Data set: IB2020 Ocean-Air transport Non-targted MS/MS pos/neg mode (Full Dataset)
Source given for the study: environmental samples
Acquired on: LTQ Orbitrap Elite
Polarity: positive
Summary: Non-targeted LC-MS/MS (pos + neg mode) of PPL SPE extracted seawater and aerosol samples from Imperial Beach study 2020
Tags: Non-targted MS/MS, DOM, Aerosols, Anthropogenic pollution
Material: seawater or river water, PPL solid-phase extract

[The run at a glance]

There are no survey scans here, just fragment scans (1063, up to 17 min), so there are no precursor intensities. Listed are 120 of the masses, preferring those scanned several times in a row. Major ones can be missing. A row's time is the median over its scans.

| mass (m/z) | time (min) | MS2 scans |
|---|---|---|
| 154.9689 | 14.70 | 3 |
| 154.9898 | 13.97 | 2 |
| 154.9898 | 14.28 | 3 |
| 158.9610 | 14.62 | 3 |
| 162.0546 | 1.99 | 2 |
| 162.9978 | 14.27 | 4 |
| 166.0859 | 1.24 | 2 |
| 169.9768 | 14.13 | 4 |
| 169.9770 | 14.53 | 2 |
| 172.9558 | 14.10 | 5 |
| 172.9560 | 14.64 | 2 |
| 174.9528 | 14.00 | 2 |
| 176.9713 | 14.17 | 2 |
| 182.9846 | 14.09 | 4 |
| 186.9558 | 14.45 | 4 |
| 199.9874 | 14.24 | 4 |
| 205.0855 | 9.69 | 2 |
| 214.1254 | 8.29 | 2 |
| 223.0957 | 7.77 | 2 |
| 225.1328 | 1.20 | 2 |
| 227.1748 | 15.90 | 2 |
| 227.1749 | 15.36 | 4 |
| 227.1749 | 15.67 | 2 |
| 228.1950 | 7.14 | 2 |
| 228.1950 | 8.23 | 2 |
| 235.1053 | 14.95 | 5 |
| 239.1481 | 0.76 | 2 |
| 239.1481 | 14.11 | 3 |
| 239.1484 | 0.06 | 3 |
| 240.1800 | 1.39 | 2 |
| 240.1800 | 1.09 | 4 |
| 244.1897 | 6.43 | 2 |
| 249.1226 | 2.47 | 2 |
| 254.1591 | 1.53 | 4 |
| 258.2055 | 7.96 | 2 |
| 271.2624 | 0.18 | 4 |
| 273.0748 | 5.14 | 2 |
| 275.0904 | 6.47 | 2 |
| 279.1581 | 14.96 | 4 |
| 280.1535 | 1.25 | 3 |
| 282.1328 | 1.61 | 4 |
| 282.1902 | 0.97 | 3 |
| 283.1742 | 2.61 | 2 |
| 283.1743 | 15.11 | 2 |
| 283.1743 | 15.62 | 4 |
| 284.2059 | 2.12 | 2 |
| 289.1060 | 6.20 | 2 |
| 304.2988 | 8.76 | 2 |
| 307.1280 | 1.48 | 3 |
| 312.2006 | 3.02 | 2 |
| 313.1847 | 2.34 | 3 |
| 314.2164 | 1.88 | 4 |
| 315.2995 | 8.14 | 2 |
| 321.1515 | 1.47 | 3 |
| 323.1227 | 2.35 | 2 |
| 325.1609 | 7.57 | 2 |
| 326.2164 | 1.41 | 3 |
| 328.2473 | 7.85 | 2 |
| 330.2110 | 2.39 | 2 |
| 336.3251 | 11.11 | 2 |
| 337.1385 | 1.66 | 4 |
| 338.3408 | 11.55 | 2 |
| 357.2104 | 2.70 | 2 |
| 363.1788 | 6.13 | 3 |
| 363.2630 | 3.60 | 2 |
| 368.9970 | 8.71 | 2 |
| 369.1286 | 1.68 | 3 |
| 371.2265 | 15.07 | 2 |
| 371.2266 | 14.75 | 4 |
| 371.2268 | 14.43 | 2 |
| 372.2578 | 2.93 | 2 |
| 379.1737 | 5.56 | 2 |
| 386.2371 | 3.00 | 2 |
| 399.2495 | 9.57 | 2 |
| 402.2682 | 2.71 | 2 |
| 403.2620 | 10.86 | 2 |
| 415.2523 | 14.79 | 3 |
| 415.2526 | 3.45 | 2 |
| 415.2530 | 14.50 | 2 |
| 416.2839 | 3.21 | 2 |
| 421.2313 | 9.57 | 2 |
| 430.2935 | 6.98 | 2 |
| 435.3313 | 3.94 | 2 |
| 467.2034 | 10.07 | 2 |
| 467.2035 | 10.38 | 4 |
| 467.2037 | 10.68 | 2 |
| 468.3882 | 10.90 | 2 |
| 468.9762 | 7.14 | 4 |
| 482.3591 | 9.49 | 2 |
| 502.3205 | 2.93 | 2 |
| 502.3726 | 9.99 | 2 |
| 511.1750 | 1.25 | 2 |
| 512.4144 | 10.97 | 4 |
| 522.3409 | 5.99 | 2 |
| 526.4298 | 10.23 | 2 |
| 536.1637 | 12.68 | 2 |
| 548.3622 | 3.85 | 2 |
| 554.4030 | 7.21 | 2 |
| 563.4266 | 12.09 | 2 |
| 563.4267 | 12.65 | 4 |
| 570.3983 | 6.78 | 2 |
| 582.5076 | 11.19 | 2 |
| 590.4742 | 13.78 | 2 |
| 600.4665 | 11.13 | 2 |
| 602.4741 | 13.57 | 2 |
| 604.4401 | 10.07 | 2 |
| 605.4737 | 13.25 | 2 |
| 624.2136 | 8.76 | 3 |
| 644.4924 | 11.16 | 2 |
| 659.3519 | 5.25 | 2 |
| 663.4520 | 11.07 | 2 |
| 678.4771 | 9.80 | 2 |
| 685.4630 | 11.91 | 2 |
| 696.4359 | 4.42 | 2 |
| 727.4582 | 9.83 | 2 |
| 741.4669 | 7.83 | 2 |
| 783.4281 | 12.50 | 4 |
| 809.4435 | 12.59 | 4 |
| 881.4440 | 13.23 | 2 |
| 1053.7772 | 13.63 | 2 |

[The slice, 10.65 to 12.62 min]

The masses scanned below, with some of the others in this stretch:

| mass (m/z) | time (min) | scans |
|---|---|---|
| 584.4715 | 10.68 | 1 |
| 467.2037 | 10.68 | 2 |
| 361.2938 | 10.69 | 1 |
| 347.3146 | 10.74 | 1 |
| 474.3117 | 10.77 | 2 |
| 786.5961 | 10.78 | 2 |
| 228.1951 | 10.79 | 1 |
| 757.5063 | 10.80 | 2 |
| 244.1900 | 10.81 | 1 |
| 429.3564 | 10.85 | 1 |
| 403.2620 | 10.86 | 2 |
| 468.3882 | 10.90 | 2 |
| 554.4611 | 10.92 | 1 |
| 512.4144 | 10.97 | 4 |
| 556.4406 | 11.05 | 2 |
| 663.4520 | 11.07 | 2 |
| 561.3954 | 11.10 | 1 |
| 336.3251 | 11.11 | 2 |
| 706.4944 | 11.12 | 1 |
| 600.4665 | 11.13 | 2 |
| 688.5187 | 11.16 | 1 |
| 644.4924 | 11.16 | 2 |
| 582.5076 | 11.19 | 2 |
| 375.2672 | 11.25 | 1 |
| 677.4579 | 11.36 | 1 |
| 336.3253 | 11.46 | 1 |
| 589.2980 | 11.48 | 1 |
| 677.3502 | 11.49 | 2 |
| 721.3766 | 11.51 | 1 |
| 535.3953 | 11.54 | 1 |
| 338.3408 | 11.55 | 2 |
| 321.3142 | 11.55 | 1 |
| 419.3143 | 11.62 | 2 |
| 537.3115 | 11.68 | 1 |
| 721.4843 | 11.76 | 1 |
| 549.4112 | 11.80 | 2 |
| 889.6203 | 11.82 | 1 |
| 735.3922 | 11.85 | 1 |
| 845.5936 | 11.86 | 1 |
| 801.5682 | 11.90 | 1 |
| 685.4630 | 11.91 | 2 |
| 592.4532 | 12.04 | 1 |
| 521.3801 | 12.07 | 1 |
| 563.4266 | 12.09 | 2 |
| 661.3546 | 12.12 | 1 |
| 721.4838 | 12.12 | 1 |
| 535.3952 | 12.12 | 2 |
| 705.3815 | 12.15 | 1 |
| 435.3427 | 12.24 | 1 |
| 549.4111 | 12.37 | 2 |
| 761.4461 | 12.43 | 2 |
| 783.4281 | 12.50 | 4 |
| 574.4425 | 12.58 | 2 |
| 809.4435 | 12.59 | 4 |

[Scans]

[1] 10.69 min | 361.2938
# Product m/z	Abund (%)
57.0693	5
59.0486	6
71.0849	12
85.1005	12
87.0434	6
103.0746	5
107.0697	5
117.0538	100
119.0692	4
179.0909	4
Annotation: C20H41O5+; most likely C20H40O5 as [M+H]+. No structure assigned.
Peak assignments:
  m/z 57.0693 C4H9+
  m/z 59.0486 C3H7O+
  m/z 71.0849 C5H11+
  m/z 85.1005 C6H13+
  m/z 87.0434 C4H7O2+
  m/z 103.0746 C5H11O2+
  m/z 107.0697 C4H11O3+
  m/z 117.0538 C5H9O3+
  m/z 119.0692 C5H11O3+
  m/z 179.0909 C7H15O5+

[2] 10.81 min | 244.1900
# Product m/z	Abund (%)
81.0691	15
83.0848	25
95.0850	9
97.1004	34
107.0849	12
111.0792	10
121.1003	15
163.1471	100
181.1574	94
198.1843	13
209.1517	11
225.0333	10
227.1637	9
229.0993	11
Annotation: The ion is C13H26NO3+.
Peak assignments:
  m/z 81.0691 C6H9+
  m/z 83.0848 C6H11+
  m/z 95.0850 C7H11+
  m/z 97.1004 C7H13+
  m/z 107.0849 C8H11+
  m/z 111.0792 C7H11O+
  m/z 121.1003 C9H13+
  m/z 163.1471 C12H19+
  m/z 181.1574 C12H21O+
  m/z 198.1843 C12H24NO+
  m/z 209.1517 C13H21O2+
  m/z 227.1637 C13H23O3+

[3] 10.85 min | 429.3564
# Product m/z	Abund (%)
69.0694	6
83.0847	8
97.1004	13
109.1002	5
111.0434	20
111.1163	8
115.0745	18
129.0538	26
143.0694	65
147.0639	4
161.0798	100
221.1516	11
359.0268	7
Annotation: C25H49O5+; most likely C25H48O5 as [M+H]+. No structure assigned.
Peak assignments:
  m/z 69.0694 C5H9+
  m/z 83.0847 C6H11+
  m/z 97.1004 C7H13+
  m/z 109.1002 C8H13+
  m/z 111.0434 C6H7O2+
  m/z 111.1163 C8H15+
  m/z 115.0745 C6H11O2+
  m/z 129.0538 C6H9O3+
  m/z 143.0694 C7H11O3+
  m/z 147.0639 C6H11O4+
  m/z 161.0798 C7H13O4+
  m/z 221.1516 C14H21O2+

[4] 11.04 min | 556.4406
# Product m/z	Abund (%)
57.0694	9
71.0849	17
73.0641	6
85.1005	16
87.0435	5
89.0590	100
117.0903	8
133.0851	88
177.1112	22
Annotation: Tentatively Octaethylene glycol monododecyl ether, CCCCCCCCCCCCOCCOCCOCCOCCOCCOCCOCCOCCO or a related isomer (C28H58O9, [M+NH4]+).
Peak assignments:
  m/z 57.0694 C4H9+
  m/z 71.0849 C5H11+
  m/z 73.0641 C4H9O+
  m/z 85.1005 C6H13+
  m/z 87.0435 C4H7O2+
  m/z 89.0590 C4H9O2+
  m/z 117.0903 C6H13O2+
  m/z 133.0851 C6H13O3+
  m/z 177.1112 C8H17O4+

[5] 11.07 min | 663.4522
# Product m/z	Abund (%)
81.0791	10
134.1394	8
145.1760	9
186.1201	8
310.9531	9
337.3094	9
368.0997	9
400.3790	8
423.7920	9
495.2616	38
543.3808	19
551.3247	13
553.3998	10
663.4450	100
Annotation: The ion is C42H64O4P+. This scan alone may not settle the call.

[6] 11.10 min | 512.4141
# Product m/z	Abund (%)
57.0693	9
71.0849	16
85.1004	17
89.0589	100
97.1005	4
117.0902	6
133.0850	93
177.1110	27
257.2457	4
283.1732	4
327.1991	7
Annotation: Tentatively Dodecylheptaglycol, CCCCCCCCCCCCOCCOCCOCCOCCOCCOCCOCCO or a related isomer (C26H54O8, [M+NH4]+). Likely class: Organooxygen compounds.
Peak assignments:
  m/z 57.0693 C4H9+
  m/z 71.0849 C5H11+
  m/z 85.1004 C6H13+
  m/z 89.0589 C4H9O2+
  m/z 97.1005 C7H13+
  m/z 117.0902 C6H13O2+
  m/z 133.0850 C6H13O3+
  m/z 177.1110 C8H17O4+
  m/z 257.2457 C16H33O2+
  m/z 283.1732 C12H27O7+
  m/z 327.1991 C14H31O8+

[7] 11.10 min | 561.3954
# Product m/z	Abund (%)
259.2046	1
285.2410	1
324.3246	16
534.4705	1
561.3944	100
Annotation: Elutes with scan 4, and together they fit one molecule, C28H58O9, as [M+NH4]+ there and [M+Na]+ here. That would make the ion C28H58NaO9+.

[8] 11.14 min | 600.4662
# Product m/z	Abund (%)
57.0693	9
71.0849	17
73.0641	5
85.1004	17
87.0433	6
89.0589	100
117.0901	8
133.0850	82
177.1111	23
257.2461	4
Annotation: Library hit: Polidocanol; C30H62O10; [M+NH4]+; CCCCCCCCCCCCOCCOCCOCCOCCOCCOCCOCCOCCOCCO. Branching and double-bond position are not determined by this spectrum.
Peak assignments:
  m/z 57.0693 C4H9+
  m/z 71.0849 C5H11+
  m/z 73.0641 C4H9O+
  m/z 85.1004 C6H13+
  m/z 87.0433 C4H7O2+
  m/z 89.0589 C4H9O2+
  m/z 117.0901 C6H13O2+
  m/z 133.0850 C6H13O3+
  m/z 177.1111 C8H17O4+
  m/z 257.2461 C16H33O2+

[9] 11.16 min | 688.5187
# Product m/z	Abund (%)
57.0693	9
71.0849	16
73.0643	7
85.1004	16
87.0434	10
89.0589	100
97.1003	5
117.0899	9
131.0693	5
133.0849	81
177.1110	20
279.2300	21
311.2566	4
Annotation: Tentatively CCCCCCCCCCCCOCCOCCOCCOCCOCCOCCOCCOCCOCCOCCOCCO or a related isomer (C34H70O12, [M+NH4]+). Likely class: Organooxygen compounds.
Peak assignments:
  m/z 57.0693 C4H9+
  m/z 71.0849 C5H11+
  m/z 73.0643 C4H9O+
  m/z 85.1004 C6H13+
  m/z 87.0434 C4H7O2+
  m/z 89.0589 C4H9O2+
  m/z 97.1003 C7H13+
  m/z 117.0899 C6H13O2+
  m/z 131.0693 C6H11O3+
  m/z 133.0849 C6H13O3+
  m/z 177.1110 C8H17O4+
  m/z 279.2300 C18H31O2+
  m/z 311.2566 C19H35O3+

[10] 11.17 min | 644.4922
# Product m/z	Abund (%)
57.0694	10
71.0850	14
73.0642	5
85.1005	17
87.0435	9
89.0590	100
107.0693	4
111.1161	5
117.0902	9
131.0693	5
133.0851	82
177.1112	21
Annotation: Tentatively CCCCCCCCCCCCOCCOCCOCCOCCOCCOCCOCCOCCOCCOCCO or a related isomer (C32H66O11, [M+NH4]+).
Peak assignments:
  m/z 57.0694 C4H9+
  m/z 71.0850 C5H11+
  m/z 73.0642 C4H9O+
  m/z 85.1005 C6H13+
  m/z 87.0435 C4H7O2+
  m/z 89.0590 C4H9O2+
  m/z 107.0693 C4H11O3+
  m/z 111.1161 C8H15+
  m/z 117.0902 C6H13O2+
  m/z 131.0693 C6H11O3+
  m/z 133.0851 C6H13O3+
  m/z 177.1112 C8H17O4+

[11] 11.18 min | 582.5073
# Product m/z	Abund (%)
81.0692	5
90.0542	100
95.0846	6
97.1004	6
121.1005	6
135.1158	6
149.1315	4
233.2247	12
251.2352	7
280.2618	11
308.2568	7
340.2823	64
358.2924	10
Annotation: The ion is C35H68NO5+.
Peak assignments:
  m/z 81.0692 C6H9+
  m/z 90.0542 C3H8NO2+
  m/z 95.0846 C7H11+
  m/z 97.1004 C7H13+
  m/z 121.1005 C9H13+
  m/z 135.1158 C10H15+
  m/z 149.1315 C11H17+
  m/z 233.2247 C17H29+
  m/z 251.2352 C17H31O+
  m/z 280.2618 C18H34NO+
  m/z 308.2568 C19H34NO2+
  m/z 340.2823 C20H38NO3+
  m/z 358.2924 C20H40NO4+

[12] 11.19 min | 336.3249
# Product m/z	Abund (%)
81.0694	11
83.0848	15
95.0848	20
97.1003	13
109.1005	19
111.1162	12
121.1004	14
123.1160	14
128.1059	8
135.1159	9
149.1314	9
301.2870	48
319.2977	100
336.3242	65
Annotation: The ion is C22H42NO+.
Peak assignments:
  m/z 81.0694 C6H9+
  m/z 83.0848 C6H11+
  m/z 95.0848 C7H11+
  m/z 97.1003 C7H13+
  m/z 109.1005 C8H13+
  m/z 111.1162 C8H15+
  m/z 121.1004 C9H13+
  m/z 123.1160 C9H15+
  m/z 128.1059 C7H14NO+
  m/z 135.1159 C10H15+
  m/z 149.1314 C11H17+
  m/z 301.2870 C22H37+
  m/z 319.2977 C22H39O+
  m/z 336.3242 C22H42NO+ precursor

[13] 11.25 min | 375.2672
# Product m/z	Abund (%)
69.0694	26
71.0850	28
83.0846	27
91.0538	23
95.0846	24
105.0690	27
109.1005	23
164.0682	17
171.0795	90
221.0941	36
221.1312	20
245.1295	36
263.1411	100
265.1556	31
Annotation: Tentative composition C27H35O+. This scan alone may not settle the call.
Peak assignments:
  m/z 69.0694 C5H9+
  m/z 71.0850 C5H11+
  m/z 83.0846 C6H11+
  m/z 91.0538 C7H7+
  m/z 95.0846 C7H11+
  m/z 105.0690 C8H9+
  m/z 109.1005 C8H13+
  m/z 171.0795 C12H11O+
  m/z 221.0941 C16H13O+
  m/z 221.1312 C17H17+
  m/z 263.1411 C19H19O+

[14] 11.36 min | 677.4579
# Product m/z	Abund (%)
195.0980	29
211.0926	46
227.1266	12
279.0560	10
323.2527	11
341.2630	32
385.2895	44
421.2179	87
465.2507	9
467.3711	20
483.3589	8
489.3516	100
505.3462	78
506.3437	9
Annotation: Tentative composition C37H66NaO9+.
Peak assignments:
  m/z 195.0980 C9H16NaO3+
  m/z 211.0926 C9H16NaO4+
  m/z 227.1266 C12H19O4+
  m/z 323.2527 C18H36NaO3+
  m/z 385.2895 C20H42NaO5+
  m/z 421.2179 C21H34NaO7+
  m/z 467.3711 C28H51O5+
  m/z 489.3516 C28H50NaO5+
  m/z 505.3462 C28H50NaO6+

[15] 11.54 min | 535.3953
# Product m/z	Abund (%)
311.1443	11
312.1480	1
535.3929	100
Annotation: Tentative composition C30H56NaO6+.
Peak assignments:
  m/z 311.1443 C14H24NaO6+
  m/z 535.3929 C30H56NaO6+ precursor
Structure candidates for C30H56O6 [M+Na]+, most likely first:
  tris(2-ethylhexyl) propane-1,2,3-tricarboxylate, CCCCC(CC)COC(=O)CC(CC(=O)OCC(CC)CCCC)C(=O)OCC(CC)CCCC 0.21
  CCCCC(CC)COC(=O)CC(C(=O)OCC(CC)CCCC)C(C(=O)OC)C(CC)CCCC 0.03
  other 0.76

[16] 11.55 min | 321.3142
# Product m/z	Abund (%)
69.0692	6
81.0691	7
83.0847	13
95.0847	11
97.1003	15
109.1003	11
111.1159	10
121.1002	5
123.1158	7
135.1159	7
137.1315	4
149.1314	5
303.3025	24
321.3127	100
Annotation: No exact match. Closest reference: FA 18:1 ([M+H-H2O]+ 265.2526), shifted by +56.0626 (+C4H8). (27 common, 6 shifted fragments) Ion formula C22H41O+. Suggests C4H8 more (longer chain).
Peak assignments:
  m/z 69.0692 C5H9+
  m/z 81.0691 C6H9+
  m/z 83.0847 C6H11+
  m/z 95.0847 C7H11+
  m/z 97.1003 C7H13+
  m/z 109.1003 C8H13+
  m/z 111.1159 C8H15+
  m/z 121.1002 C9H13+
  m/z 123.1158 C9H15+
  m/z 135.1159 C10H15+
  m/z 137.1315 C10H17+
  m/z 149.1314 C11H17+
  m/z 303.3025 C22H39+
  m/z 321.3127 C22H41O+ precursor

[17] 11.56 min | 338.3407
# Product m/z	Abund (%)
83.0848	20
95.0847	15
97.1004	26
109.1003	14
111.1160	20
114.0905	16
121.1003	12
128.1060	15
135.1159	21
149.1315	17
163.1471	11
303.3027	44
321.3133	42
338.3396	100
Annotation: C22H43NO, seen as [M+H]+: FA 22:1 amide.
Peak assignments:
  m/z 83.0848 C6H11+
  m/z 95.0847 C7H11+
  m/z 97.1004 C7H13+
  m/z 109.1003 C8H13+
  m/z 111.1160 C8H15+
  m/z 114.0905 C6H12NO+
  m/z 121.1003 C9H13+
  m/z 128.1060 C7H14NO+
  m/z 135.1159 C10H15+
  m/z 149.1315 C11H17+
  m/z 163.1471 C12H19+
  m/z 303.3027 C22H39+
  m/z 321.3133 C22H41O+
  m/z 338.3396 C22H44NO+ precursor

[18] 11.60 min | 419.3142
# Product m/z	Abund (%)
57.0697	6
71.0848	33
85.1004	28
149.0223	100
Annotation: Candidate ion formulas, none certain: C26H43O4+, score 0.90. Top candidate: [M+H]+ of C26H42O4. If C26H43O4+: fragment formulas: 149.0223 C8H5O3+, 85.1004 C6H13+, 71.0848 C5H11+, 57.0697 C4H9+. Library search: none.

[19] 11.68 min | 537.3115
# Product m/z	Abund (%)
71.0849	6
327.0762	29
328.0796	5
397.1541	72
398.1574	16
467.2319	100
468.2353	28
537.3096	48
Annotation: Tentatively tris[4-(2-methylbutan-2-yl)phenyl] phosphate, CCC(C)(C)c1ccc(OP(=O)(Oc2ccc(C(C)(C)CC)cc2)Oc2ccc(C(C)(C)CC)cc2)cc1 or a related isomer (C33H45O4P, [M+H]+).
Peak assignments:
  m/z 71.0849 C5H11+
  m/z 327.0762 C18H16O4P+
  m/z 397.1541 C23H26O4P+
  m/z 467.2319 C28H36O4P+
  m/z 537.3096 C33H46O4P+ precursor
Structure candidates for C33H45O4P [M+H]+, most likely first:
  tris[4-(2-methylbutan-2-yl)phenyl] phosphate, CCC(C)(C)c1ccc(OP(=O)(Oc2ccc(C(C)(C)CC)cc2)Oc2ccc(C(C)(C)CC)cc2)cc1 0.42
  tris[2-(2-methylbutan-2-yl)phenyl] phosphate, CCC(C)(C)c1ccccc1OP(=O)(Oc1ccccc1C(C)(C)CC)Oc1ccccc1C(C)(C)CC 0.10
  other 0.48

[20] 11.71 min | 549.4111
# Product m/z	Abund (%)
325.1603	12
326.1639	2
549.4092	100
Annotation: Tentative composition C31H58NaO6+.
Peak assignments:
  m/z 325.1603 C15H26NaO6+
  m/z 549.4092 C31H58NaO6+ precursor

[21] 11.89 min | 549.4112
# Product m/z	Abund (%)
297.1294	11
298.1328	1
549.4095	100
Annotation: Tentative composition C31H58NaO6+. This scan alone may not settle the call.
Peak assignments:
  m/z 297.1294 C13H22NaO6+
  m/z 549.4095 C31H58NaO6+ precursor

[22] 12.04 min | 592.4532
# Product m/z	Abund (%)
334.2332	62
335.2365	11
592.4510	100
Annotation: C33H63NNaO6+; most likely C33H63NO6 as [M+Na]+. No structure assigned.
Peak assignments:
  m/z 334.2332 C18H33NNaO3+
  m/z 592.4510 C33H63NNaO6+ precursor
Structure candidates for C33H63NO6 [M+Na]+, most likely first:
  CC(C)CCCCCCCCCCC(CC(=O)NCC(=O)O)OC(=O)CC(O)CCCCCCCCCC(C)C (in silico) 0.12
  COC(=O)CNC(=O)CC(CCCCCCCCCC(C)C)OC(=O)CC(O)CCCCCCCCCC(C)C (in silico) 0.05
  other 0.83

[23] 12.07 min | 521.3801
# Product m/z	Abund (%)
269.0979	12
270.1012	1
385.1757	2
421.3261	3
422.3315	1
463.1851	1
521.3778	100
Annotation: C29H54NaO6+; most likely C29H54O6 as [M+Na]+. No structure assigned. This scan alone may not settle the call.
Peak assignments:
  m/z 269.0979 C11H18NaO6+
  m/z 421.3261 C24H46NaO4+
  m/z 521.3778 C29H54NaO6+ precursor

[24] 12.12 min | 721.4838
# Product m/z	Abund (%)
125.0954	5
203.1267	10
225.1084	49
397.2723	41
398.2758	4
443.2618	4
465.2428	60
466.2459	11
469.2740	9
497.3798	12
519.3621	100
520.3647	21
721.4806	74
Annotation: C39H70NaO10+; most likely C39H70O10 as [M+Na]+. No structure assigned.
Peak assignments:
  m/z 125.0954 C8H13O+
  m/z 203.1267 C10H19O4+
  m/z 225.1084 C10H18NaO4+
  m/z 443.2618 C23H39O8+
  m/z 465.2428 C23H38NaO8+
  m/z 469.2740 C23H42NaO8+
  m/z 497.3798 C29H53O6+
  m/z 519.3621 C29H52NaO6+
  m/z 721.4806 C39H70NaO10+ precursor
Structure candidates for C39H70O10 [M+Na]+, most likely first:
  CCCCCCCCCCCCCCCC(=O)OCC(COC(=O)CCCCCCCC(=O)OC)OC(=O)CCCCCCCC(=O)OC (in silico) 0.16
  CCCCCCCCCCCCCCCC(=O)OC(COC(=O)CCCCCCCC(=O)OC)COC(=O)CCCCCCCC(=O)OC (in silico) 0.05
  other 0.79

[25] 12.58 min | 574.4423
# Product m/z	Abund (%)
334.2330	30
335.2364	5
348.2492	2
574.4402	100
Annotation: C33H61NNaO5+; most likely C33H61NO5 as [M+Na]+. No structure assigned.
Peak assignments:
  m/z 334.2330 C18H33NNaO3+
  m/z 348.2492 C19H35NNaO3+
  m/z 574.4402 C33H61NNaO5+ precursor
Structure candidates for C33H61NO5 [M+Na]+, most likely first:
  CC(C)CCCCCCCC=CCCC(=O)OC(CCCCCCCCCCC(C)C)CC(=O)NCC(=O)O 0.24
  2-[8-[(Z)-pentadec-9-enoyl]oxyhexadecanoylamino]acetic acid, CCCCCC=CCCCCCCCC(=O)OC(CCCCCCCC)CCCCCCC(=O)NCC(=O)O 0.13
  other 0.63

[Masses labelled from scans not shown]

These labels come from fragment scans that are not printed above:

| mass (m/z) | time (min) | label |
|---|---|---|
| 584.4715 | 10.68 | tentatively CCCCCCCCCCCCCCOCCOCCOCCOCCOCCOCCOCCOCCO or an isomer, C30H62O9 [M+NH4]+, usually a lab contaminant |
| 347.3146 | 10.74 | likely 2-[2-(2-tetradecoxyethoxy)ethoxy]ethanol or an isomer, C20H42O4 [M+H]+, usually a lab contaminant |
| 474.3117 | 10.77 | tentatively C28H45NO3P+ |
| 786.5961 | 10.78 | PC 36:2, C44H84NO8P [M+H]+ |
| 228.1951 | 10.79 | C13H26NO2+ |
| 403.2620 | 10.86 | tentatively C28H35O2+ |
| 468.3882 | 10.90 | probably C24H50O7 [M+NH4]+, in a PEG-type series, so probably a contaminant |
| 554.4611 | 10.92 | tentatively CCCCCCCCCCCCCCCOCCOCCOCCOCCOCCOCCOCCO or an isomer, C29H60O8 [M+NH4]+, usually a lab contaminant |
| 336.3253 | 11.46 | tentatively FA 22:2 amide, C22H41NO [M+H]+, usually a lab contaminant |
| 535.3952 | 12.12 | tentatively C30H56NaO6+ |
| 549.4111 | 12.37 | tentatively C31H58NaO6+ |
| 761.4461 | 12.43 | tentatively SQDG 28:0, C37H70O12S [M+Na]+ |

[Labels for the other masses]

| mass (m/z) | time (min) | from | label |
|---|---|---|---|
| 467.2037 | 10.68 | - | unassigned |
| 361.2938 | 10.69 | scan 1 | probably C20H40O5 [M+H]+ |
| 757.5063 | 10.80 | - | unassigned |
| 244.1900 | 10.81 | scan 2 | C13H26NO3+ |
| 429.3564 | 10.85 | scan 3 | probably C25H48O5 [M+H]+ |
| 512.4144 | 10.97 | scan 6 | tentatively Dodecylheptaglycol or an isomer, C26H54O8 [M+NH4]+, usually a lab contaminant |
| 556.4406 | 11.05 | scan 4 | tentatively Octaethylene glycol monododecyl ether or an isomer, C28H58O9 [M+NH4]+, usually a lab contaminant |
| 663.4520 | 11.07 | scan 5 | probably C42H64O4P+ |
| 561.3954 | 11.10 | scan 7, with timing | probably [M+Na]+ of the molecule that gives 556.4406 (tentatively Octaethylene glycol monododecyl ether or an isomer), usually a lab contaminant |
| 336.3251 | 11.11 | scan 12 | C22H42NO+ |
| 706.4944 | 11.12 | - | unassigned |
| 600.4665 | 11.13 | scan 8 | putatively Polidocanol or an isomer, C30H62O10 [M+NH4]+, usually a lab contaminant |
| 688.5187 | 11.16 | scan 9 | tentatively CCCCCCCCCCCCOCCOCCOCCOCCOCCOCCOCCOCCOCCOCCOCCO or an isomer, C34H70O12 [M+NH4]+, usually a lab contaminant |
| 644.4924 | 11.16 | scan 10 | tentatively CCCCCCCCCCCCOCCOCCOCCOCCOCCOCCOCCOCCOCCOCCO or an isomer, C32H66O11 [M+NH4]+, usually a lab contaminant |
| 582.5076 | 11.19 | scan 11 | C35H68NO5+ |
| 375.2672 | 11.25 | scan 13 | tentatively C27H35O+ |
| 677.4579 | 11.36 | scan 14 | tentatively C37H66NaO9+ |
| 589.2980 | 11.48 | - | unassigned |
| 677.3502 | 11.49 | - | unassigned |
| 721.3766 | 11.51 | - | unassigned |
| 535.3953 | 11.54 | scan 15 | tentatively C30H56NaO6+ |
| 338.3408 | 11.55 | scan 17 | putatively FA 22:1 amide, C22H43NO [M+H]+, usually a lab contaminant |
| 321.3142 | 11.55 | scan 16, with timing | probably [M+H-NH3]+ of the molecule that gives 338.3408 (putatively FA 22:1 amide), usually a lab contaminant |
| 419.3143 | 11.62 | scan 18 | unassigned |
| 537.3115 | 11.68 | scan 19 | tentatively tris[4-(2-methylbutan-2-yl)phenyl] phosphate or an isomer, C33H45O4P [M+H]+, usually a lab contaminant |
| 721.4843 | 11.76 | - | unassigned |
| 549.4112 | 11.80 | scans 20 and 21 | tentatively C31H58NaO6+ |
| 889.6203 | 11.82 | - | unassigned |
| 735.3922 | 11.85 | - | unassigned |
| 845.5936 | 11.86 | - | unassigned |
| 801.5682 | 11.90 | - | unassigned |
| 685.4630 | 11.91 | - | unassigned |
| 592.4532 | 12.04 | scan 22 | probably C33H63NO6 [M+Na]+ |
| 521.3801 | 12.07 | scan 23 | probably C29H54O6 [M+Na]+ |
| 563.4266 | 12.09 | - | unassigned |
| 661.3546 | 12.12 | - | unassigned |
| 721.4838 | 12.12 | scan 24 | probably C39H70O10 [M+Na]+ |
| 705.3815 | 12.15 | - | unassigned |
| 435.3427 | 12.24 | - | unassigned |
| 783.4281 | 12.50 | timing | probably [M+2Na-H]+ of the molecule that gives 761.4461 (tentatively SQDG 28:0) |
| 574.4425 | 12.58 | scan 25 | probably C33H61NO5 [M+Na]+ |
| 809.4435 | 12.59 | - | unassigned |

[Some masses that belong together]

- At 11.05 min, 2 masses probably come from one molecule, tentatively Octaethylene glycol monododecyl ether or an isomer (C28H58O9), usually a lab contaminant: 556.4406 [M+NH4]+ and 561.3954 [M+Na]+.
- At 11.55 min, 2 masses probably come from one molecule, putatively FA 22:1 amide (C22H43NO), usually a lab contaminant: 338.3408 [M+H]+ and 321.3142 [M+H-NH3]+.
- At 12.43 min, 2 masses probably come from one molecule, tentatively SQDG 28:0 (C37H70O12S): 761.4461 [M+Na]+ and 783.4281 [M+2Na-H]+.